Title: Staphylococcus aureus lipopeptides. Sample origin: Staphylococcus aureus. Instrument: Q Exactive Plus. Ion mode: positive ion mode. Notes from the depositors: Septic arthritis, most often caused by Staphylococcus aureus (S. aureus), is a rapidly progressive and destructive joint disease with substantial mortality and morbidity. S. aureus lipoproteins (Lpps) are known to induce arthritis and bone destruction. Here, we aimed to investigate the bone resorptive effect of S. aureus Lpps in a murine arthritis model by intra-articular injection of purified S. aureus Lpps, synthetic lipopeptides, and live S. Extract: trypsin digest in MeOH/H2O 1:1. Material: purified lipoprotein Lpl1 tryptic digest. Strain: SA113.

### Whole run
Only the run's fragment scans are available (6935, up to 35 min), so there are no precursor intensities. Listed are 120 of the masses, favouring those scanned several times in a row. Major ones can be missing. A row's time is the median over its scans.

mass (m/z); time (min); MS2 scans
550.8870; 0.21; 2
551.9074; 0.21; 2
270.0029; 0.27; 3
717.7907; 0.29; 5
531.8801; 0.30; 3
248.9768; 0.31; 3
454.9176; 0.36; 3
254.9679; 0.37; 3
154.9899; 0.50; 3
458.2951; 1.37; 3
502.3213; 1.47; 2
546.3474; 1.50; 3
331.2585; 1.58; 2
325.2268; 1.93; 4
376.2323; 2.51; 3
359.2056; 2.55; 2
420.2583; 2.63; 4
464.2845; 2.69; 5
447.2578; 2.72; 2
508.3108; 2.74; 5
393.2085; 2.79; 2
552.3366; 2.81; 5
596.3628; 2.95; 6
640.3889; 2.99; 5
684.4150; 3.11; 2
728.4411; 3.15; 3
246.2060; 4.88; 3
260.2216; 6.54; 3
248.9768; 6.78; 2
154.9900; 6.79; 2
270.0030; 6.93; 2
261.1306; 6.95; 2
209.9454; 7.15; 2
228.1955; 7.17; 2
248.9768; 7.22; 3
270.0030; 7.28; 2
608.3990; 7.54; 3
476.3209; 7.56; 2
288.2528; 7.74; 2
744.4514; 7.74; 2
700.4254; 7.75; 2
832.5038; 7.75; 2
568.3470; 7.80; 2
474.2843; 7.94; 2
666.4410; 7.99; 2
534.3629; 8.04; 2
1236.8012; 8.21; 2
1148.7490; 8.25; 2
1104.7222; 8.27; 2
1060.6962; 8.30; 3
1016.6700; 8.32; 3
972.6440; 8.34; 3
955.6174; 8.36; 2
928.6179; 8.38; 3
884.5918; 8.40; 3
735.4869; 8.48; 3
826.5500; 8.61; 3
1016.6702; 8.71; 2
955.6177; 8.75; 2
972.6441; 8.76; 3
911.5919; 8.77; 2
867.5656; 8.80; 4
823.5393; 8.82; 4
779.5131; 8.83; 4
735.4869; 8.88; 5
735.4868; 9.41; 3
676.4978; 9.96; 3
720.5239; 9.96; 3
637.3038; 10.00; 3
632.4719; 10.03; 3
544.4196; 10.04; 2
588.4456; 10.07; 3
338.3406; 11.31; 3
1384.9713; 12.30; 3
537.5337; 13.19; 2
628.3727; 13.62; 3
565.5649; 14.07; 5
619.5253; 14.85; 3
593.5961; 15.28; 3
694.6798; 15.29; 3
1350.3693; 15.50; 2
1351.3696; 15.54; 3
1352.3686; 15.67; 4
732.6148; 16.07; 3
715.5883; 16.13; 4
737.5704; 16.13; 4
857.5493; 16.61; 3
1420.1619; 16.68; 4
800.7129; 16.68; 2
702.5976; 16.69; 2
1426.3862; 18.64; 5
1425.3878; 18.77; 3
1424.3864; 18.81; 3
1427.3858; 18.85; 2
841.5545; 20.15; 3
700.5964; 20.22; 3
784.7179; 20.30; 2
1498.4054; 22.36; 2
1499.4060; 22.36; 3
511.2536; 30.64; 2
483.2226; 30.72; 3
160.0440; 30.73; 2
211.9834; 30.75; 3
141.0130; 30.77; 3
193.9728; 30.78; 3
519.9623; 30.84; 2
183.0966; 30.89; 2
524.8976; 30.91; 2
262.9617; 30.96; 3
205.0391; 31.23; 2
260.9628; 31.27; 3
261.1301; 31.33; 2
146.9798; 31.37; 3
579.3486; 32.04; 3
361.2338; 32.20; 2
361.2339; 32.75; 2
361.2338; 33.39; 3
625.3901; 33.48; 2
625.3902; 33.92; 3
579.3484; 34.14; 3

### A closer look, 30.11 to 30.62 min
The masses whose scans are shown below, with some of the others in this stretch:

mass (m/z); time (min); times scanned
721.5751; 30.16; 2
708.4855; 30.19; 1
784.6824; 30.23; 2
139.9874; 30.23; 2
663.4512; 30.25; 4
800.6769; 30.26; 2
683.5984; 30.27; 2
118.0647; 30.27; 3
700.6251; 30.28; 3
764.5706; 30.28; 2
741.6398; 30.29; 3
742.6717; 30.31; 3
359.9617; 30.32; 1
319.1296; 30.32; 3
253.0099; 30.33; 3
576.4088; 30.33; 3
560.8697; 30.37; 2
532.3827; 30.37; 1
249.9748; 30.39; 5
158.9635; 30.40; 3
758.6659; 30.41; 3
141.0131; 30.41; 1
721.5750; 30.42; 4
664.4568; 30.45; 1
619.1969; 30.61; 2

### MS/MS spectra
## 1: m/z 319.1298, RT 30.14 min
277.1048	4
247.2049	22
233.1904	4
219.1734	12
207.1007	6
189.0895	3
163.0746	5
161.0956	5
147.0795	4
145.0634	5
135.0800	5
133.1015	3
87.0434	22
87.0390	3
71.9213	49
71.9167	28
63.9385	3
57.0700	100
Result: Fragments with one fitting formula: 135.0800 C9H11O+, 87.0434 C4H7O2+, 57.0700 C4H9+. Formula: undetermined. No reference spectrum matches.

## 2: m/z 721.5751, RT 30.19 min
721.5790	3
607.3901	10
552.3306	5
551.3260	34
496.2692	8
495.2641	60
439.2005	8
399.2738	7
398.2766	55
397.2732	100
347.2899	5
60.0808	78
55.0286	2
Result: Ion formula probably C42H82NaO5S+. This ion alone may not settle the call. Much of the strong signal is not assigned to this ion.

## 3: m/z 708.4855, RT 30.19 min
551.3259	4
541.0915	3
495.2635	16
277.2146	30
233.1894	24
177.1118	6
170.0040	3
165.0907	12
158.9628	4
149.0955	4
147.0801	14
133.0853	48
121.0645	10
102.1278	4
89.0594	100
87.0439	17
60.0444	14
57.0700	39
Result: Likely Octoxynol-11, CC(C)(C)CC(C)(C)c1ccc(OCCOCCOCCOCCOCCOCCOCCOCCOCCOCCOCCO)cc1 (C36H66O12, [M+NH4]+). (p = 0.74).
Peak formulas, by exact mass: 277.2146 C18H29O2+ | 233.1894 C16H25O+ | 177.1118 C8H17O4+ | 165.0907 C10H13O2+ | 149.0955 C10H13O+ | 147.0801 C10H11O+ | 133.0853 C6H13O3+ | 121.0645 C8H9O+ | 89.0594 C4H9O2+ | 87.0439 C4H7O2+ | 57.0700 C4H9+
Ranked candidates for C36H66O12 [M+NH4]+: Octoxynol-11, CC(C)(C)CC(C)(C)c1ccc(OCCOCCOCCOCCOCCOCCOCCOCCOCCOCCOCCO)cc1 (0.74) | CCCCCCCCc1ccc(OCCOCCOCCOCCOCCOCCOCCOCCOCCOCCOCCO)cc1 (0.03) | not listed (0.23)

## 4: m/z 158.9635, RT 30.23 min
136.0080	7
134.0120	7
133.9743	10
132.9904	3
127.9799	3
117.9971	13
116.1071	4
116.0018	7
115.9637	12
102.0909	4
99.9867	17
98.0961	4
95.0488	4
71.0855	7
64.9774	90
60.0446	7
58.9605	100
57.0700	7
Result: Formula: undetermined. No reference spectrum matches.

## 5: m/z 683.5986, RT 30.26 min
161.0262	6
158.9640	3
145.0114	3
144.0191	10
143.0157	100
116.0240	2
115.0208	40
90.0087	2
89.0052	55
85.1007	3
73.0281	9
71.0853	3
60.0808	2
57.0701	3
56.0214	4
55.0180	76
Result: Fragments with one fitting formula: 73.0281 C3H5O2+, 55.0180 C3H3O+. Ranked ion formulas (unconfirmed): C42H83O4S+ 0.13. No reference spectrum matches.

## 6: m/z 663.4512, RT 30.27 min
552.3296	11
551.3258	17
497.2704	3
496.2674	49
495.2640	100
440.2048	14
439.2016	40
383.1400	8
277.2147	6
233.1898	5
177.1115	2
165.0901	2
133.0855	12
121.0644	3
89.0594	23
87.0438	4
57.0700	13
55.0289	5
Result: Likely Tris(2,4-di-tert-butylphenyl)phosphate, CC(C)(C)c1ccc(OP(=O)(Oc2ccc(C(C)(C)C)cc2C(C)(C)C)Oc2ccc(C(C)(C)C)cc2C(C)(C)C)c(C(C)(C)C)c1 (C42H63O4P, [M+H]+). (p = 0.80). Class: Organic phosphoric acids and derivatives.
Peak formulas, by exact mass: 551.3258 C34H48O4P+ | 495.2640 C30H40O4P+ | 439.2016 C26H32O4P+ | 383.1400 C22H24O4P+ | 233.1898 C16H25O+ | 57.0700 C4H9+
Ranked candidates for C42H63O4P [M+H]+: Tris(2,4-di-tert-butylphenyl)phosphate, CC(C)(C)c1ccc(OP(=O)(Oc2ccc(C(C)(C)C)cc2C(C)(C)C)Oc2ccc(C(C)(C)C)cc2C(C)(C)C)c(C(C)(C)C)c1 (0.80) | not listed (0.20)

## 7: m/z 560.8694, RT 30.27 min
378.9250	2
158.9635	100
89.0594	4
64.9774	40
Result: Likely inorganic or metal-containing ion. (p = 0.80)

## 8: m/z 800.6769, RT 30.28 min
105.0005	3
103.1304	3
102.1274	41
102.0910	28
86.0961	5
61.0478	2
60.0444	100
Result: Fragments with one fitting formula: 102.1274 C6H16N+, 102.0910 C5H12NO+, 60.0444 C2H6NO+. Formula: undetermined. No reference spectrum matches.

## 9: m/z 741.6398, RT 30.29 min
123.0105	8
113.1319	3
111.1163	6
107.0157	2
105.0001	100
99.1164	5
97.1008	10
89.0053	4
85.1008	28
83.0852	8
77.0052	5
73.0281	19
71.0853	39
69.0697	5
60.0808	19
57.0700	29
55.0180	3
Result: Fragments with one fitting formula: 111.1163 C8H15+, 99.1164 C7H15+, 97.1008 C7H13+, 85.1008 C6H13+, 83.0852 C6H11+, 73.0281 C3H5O2+, 71.0853 C5H11+, 69.0697 C5H9+, 60.0808 C3H10N+, 57.0700 C4H9+. Formula: undetermined. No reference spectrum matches.

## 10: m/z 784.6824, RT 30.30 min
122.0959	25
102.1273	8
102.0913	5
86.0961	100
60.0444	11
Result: Fragments with one fitting formula: 122.0959 C8H12N+, 102.1273 C6H16N+, 86.0961 C5H12N+, 60.0444 C2H6NO+. Often a marker: 86.0961 (leucine or isoleucine immonium); isomers are possible. Formula: undetermined. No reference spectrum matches.

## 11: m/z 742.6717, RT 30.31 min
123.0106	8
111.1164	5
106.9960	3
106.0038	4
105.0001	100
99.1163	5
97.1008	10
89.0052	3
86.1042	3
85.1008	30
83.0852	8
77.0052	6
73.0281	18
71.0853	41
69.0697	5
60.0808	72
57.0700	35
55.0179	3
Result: Fragments with one fitting formula: 99.1163 C7H15+, 97.1008 C7H13+, 85.1008 C6H13+, 83.0852 C6H11+, 73.0281 C3H5O2+, 71.0853 C5H11+, 69.0697 C5H9+, 60.0808 C3H10N+, 57.0700 C4H9+. Ranked ion formulas (unconfirmed): C45H92NO4S+ 0.27. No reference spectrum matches.

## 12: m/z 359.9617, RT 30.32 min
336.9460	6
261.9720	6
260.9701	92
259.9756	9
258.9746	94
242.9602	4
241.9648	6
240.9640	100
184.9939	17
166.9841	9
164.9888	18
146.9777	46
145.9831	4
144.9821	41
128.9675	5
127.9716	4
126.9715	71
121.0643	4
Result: Likely inorganic or metal-containing ion. (p = 0.80)

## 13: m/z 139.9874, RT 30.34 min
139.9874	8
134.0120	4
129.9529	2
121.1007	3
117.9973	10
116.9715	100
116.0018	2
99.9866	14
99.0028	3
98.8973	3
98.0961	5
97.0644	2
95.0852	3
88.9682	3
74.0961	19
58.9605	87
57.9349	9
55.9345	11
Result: Likely inorganic or metal-containing ion. (p = 0.65)

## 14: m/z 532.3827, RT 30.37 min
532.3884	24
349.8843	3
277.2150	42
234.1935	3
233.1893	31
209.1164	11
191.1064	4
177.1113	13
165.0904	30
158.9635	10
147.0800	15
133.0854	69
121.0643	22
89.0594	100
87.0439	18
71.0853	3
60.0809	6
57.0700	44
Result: Likely CC(C)(C)CC(C)(C)c1ccc(OCCOCCOCCOCCOCCOCCOCCO)cc1 (C28H50O8, [M+NH4]+). (p = 0.78). Class: Benzene and substituted derivatives.
Peak formulas, by exact mass: 532.3884 C28H54NO8+ precursor | 277.2150 C18H29O2+ | 233.1893 C16H25O+ | 209.1164 C12H17O3+ | 191.1064 C12H15O2+ | 165.0904 C10H13O2+ | 147.0800 C10H11O+ | 121.0643 C8H9O+ | 87.0439 C4H7O2+ | 57.0700 C4H9+
Ranked candidates for C28H50O8 [M+NH4]+: CC(C)(C)CC(C)(C)c1ccc(OCCOCCOCCOCCOCCOCCOCCO)cc1 (0.78) | not listed (0.22)

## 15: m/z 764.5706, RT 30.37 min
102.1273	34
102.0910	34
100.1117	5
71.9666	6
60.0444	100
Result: Fragments with one fitting formula: 102.1273 C6H16N+, 102.0910 C5H12NO+, 100.1117 C6H14N+, 60.0444 C2H6NO+. Formula: undetermined. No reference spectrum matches.

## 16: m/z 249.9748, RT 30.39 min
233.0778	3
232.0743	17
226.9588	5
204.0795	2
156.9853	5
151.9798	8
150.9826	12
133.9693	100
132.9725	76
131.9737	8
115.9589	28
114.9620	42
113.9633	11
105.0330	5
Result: Likely inorganic or metal-containing ion. (p = 0.80)

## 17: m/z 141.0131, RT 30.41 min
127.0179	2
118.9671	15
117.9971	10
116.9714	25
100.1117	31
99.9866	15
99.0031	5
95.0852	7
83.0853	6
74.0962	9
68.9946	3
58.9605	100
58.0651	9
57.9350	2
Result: Formula: undetermined. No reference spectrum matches.

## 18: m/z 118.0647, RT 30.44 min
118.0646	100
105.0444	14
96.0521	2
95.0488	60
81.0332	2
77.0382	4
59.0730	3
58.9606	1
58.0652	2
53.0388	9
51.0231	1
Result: Ion formula probably C8H8N+.

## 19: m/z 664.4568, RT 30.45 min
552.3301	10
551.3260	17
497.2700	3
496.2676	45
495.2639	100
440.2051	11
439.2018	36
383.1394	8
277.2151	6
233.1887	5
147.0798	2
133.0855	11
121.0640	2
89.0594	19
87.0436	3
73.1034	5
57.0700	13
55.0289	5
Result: Tentatively Tris(2,4-di-tert-butylphenyl)phosphate, CC(C)(C)c1ccc(OP(=O)(Oc2ccc(C(C)(C)C)cc2C(C)(C)C)Oc2ccc(C(C)(C)C)cc2C(C)(C)C)c(C(C)(C)C)c1 (C42H63O4P, [M+H]+). What was isolated is the M+1 isotope of that ion. (p = 0.69)

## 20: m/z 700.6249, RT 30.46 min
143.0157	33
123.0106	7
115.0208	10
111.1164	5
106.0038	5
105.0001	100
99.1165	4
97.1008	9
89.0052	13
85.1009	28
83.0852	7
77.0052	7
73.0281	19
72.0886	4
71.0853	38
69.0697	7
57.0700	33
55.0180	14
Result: Ion formula probably C42H86NO4S+. (p = 0.52).
Peak formulas, by exact mass: 143.0157 C6H7O2S+ | 123.0106 C3H7O3S+ | 115.0208 C5H7OS+ | 111.1164 C8H15+ | 105.0001 C3H5O2S+ | 97.1008 C7H13+ | 89.0052 C3H5OS+ | 85.1009 C6H13+ | 83.0852 C6H11+ | 77.0052 C2H5OS+ | 73.0281 C3H5O2+ | 71.0853 C5H11+ | 69.0697 C5H9+ | 57.0700 C4H9+ | 55.0180 C3H3O+
Ranked candidates for C42H82O4S [M+NH4]+: octadecyl 3-(3-octadecoxy-3-oxopropyl)sulfanylpropanoate, CCCCCCCCCCCCCCCCCCOC(=O)CCSCCC(=O)OCCCCCCCCCCCCCCCCCC (0.22) | CC(C)CCCCCCCCCCCCCCCOC(=O)CCSCCC(=O)OCCCCCCCCCCCCCCCC(C)C (0.07) | CCCCCCCCC(CCCCCCCC)COC(=O)CCSCCC(=O)OCC(CCCCCCCC)CCCCCCCC (0.05) | CCCCCCCCCCC(CCCCCCCC)COC(=O)CCSCCC(=O)OCC(CCCCCC)CCCCCCCC (0.03) | not listed (0.63)

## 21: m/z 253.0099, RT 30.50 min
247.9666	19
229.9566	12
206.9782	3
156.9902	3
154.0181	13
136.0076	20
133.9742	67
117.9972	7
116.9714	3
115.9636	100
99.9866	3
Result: Likely inorganic or metal-containing ion. (p = 0.80)

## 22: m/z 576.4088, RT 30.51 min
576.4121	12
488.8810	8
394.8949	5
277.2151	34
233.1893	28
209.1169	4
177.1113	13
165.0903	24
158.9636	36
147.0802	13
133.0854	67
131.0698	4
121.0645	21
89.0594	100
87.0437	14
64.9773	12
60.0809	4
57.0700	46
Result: Tentatively Anapoe-X-114, CC(C)(C)CC(C)(C)c1ccc(OCCOCCOCCOCCOCCOCCOCCOCCO)cc1 or a related isomer (C30H54O9, [M+NH4]+). (p = 0.52).
Peak formulas, by exact mass: 576.4121 C30H58NO9+ precursor | 277.2151 C18H29O2+ | 233.1893 C16H25O+ | 209.1169 C12H17O3+ | 177.1113 C8H17O4+ | 165.0903 C10H13O2+ | 147.0802 C10H11O+ | 133.0854 C6H13O3+ | 121.0645 C8H9O+ | 89.0594 C4H9O2+ | 87.0437 C4H7O2+ | 57.0700 C4H9+
Ranked candidates for C30H54O9 [M+NH4]+: Anapoe-X-114, CC(C)(C)CC(C)(C)c1ccc(OCCOCCOCCOCCOCCOCCOCCOCCO)cc1 (0.32) | CCCCCCCCc1ccc(OCCOCCOCCOCCOCCOCCOCCOCCO)cc1 (0.11) | not listed (0.57)

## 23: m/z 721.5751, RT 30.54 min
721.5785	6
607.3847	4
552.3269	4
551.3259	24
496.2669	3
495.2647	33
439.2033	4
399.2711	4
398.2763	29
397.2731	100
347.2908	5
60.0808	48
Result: Ion formula probably C42H82NaO5S+. This ion alone may not settle the call. Much of the strong signal is not assigned to this ion.

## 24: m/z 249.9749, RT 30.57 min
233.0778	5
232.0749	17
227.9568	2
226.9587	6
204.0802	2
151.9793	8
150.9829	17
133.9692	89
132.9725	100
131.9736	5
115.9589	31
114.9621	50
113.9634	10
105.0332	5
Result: Likely inorganic or metal-containing ion. (p = 0.80)

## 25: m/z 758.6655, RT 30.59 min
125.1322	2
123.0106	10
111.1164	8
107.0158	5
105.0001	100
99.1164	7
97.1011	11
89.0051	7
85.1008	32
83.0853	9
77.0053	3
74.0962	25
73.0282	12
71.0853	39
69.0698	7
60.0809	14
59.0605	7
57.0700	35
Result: Fragments with one fitting formula: 111.1164 C8H15+, 99.1164 C7H15+, 97.1011 C7H13+, 85.1008 C6H13+, 83.0853 C6H11+, 74.0962 C4H12N+, 73.0282 C3H5O2+, 71.0853 C5H11+, 69.0698 C5H9+, 60.0809 C3H10N+, 59.0605 C2H7N2+, 57.0700 C4H9+. Ranked ion formulas (unconfirmed): C45H92NO5S+ 0.20. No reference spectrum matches.

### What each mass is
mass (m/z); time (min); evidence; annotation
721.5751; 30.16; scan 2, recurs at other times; tentatively C42H82NaO5S+ (the spectrum may be mixed) (perhaps background, or a peak's tail)
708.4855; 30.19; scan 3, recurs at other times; likely Octoxynol-11, C36H66O12 [M+NH4]+, usually a lab contaminant (perhaps background, or a peak's tail)
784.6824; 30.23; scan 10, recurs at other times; unlabelled (perhaps background, or a peak's tail)
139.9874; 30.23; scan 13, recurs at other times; probably an inorganic or metal-containing ion (perhaps background, or a peak's tail)
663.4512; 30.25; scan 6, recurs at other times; likely Tris(2,4-di-tert-butylphenyl)phosphate, C42H63O4P [M+H]+, usually a lab contaminant (perhaps background, or a peak's tail)
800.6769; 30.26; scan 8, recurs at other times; unlabelled (perhaps background, or a peak's tail)
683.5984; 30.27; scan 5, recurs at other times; unlabelled (perhaps background, or a peak's tail)
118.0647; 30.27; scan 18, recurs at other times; tentatively C8H8N+ (perhaps background, or a peak's tail)
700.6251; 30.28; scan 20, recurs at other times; tentatively C42H86NO4S+ (perhaps background, or a peak's tail)
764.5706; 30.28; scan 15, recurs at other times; unlabelled (perhaps background, or a peak's tail)
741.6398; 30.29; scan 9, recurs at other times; unlabelled (perhaps background, or a peak's tail)
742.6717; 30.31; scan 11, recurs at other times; unlabelled (perhaps background, or a peak's tail)
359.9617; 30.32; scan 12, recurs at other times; probably an inorganic or metal-containing ion (perhaps background, or a peak's tail)
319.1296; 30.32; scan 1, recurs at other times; unlabelled (perhaps background, or a peak's tail)
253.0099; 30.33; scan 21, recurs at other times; probably an inorganic or metal-containing ion (perhaps background, or a peak's tail)
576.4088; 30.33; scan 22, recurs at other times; tentatively Anapoe-X-114 or an isomer, C30H54O9 [M+NH4]+, usually a lab contaminant (perhaps background, or a peak's tail)
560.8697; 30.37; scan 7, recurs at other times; probably an inorganic or metal-containing ion (perhaps background, or a peak's tail)
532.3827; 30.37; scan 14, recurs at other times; likely CC(C)(C)CC(C)(C)c1ccc(OCCOCCOCCOCCOCCOCCOCCO)cc1, C28H50O8 [M+NH4]+, usually a lab contaminant (perhaps background, or a peak's tail)
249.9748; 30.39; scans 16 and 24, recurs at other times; probably an inorganic or metal-containing ion (perhaps background, or a peak's tail)
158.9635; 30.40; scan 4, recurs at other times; unlabelled (perhaps background, or a peak's tail)
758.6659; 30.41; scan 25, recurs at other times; unlabelled (perhaps background, or a peak's tail)
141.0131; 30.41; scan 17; unlabelled
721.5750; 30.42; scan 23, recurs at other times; tentatively C42H82NaO5S+ (the spectrum may be mixed) (perhaps background, or a peak's tail)
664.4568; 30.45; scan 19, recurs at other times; perhaps an isotope peak of C42H64O4P+ (perhaps background, or a peak's tail)
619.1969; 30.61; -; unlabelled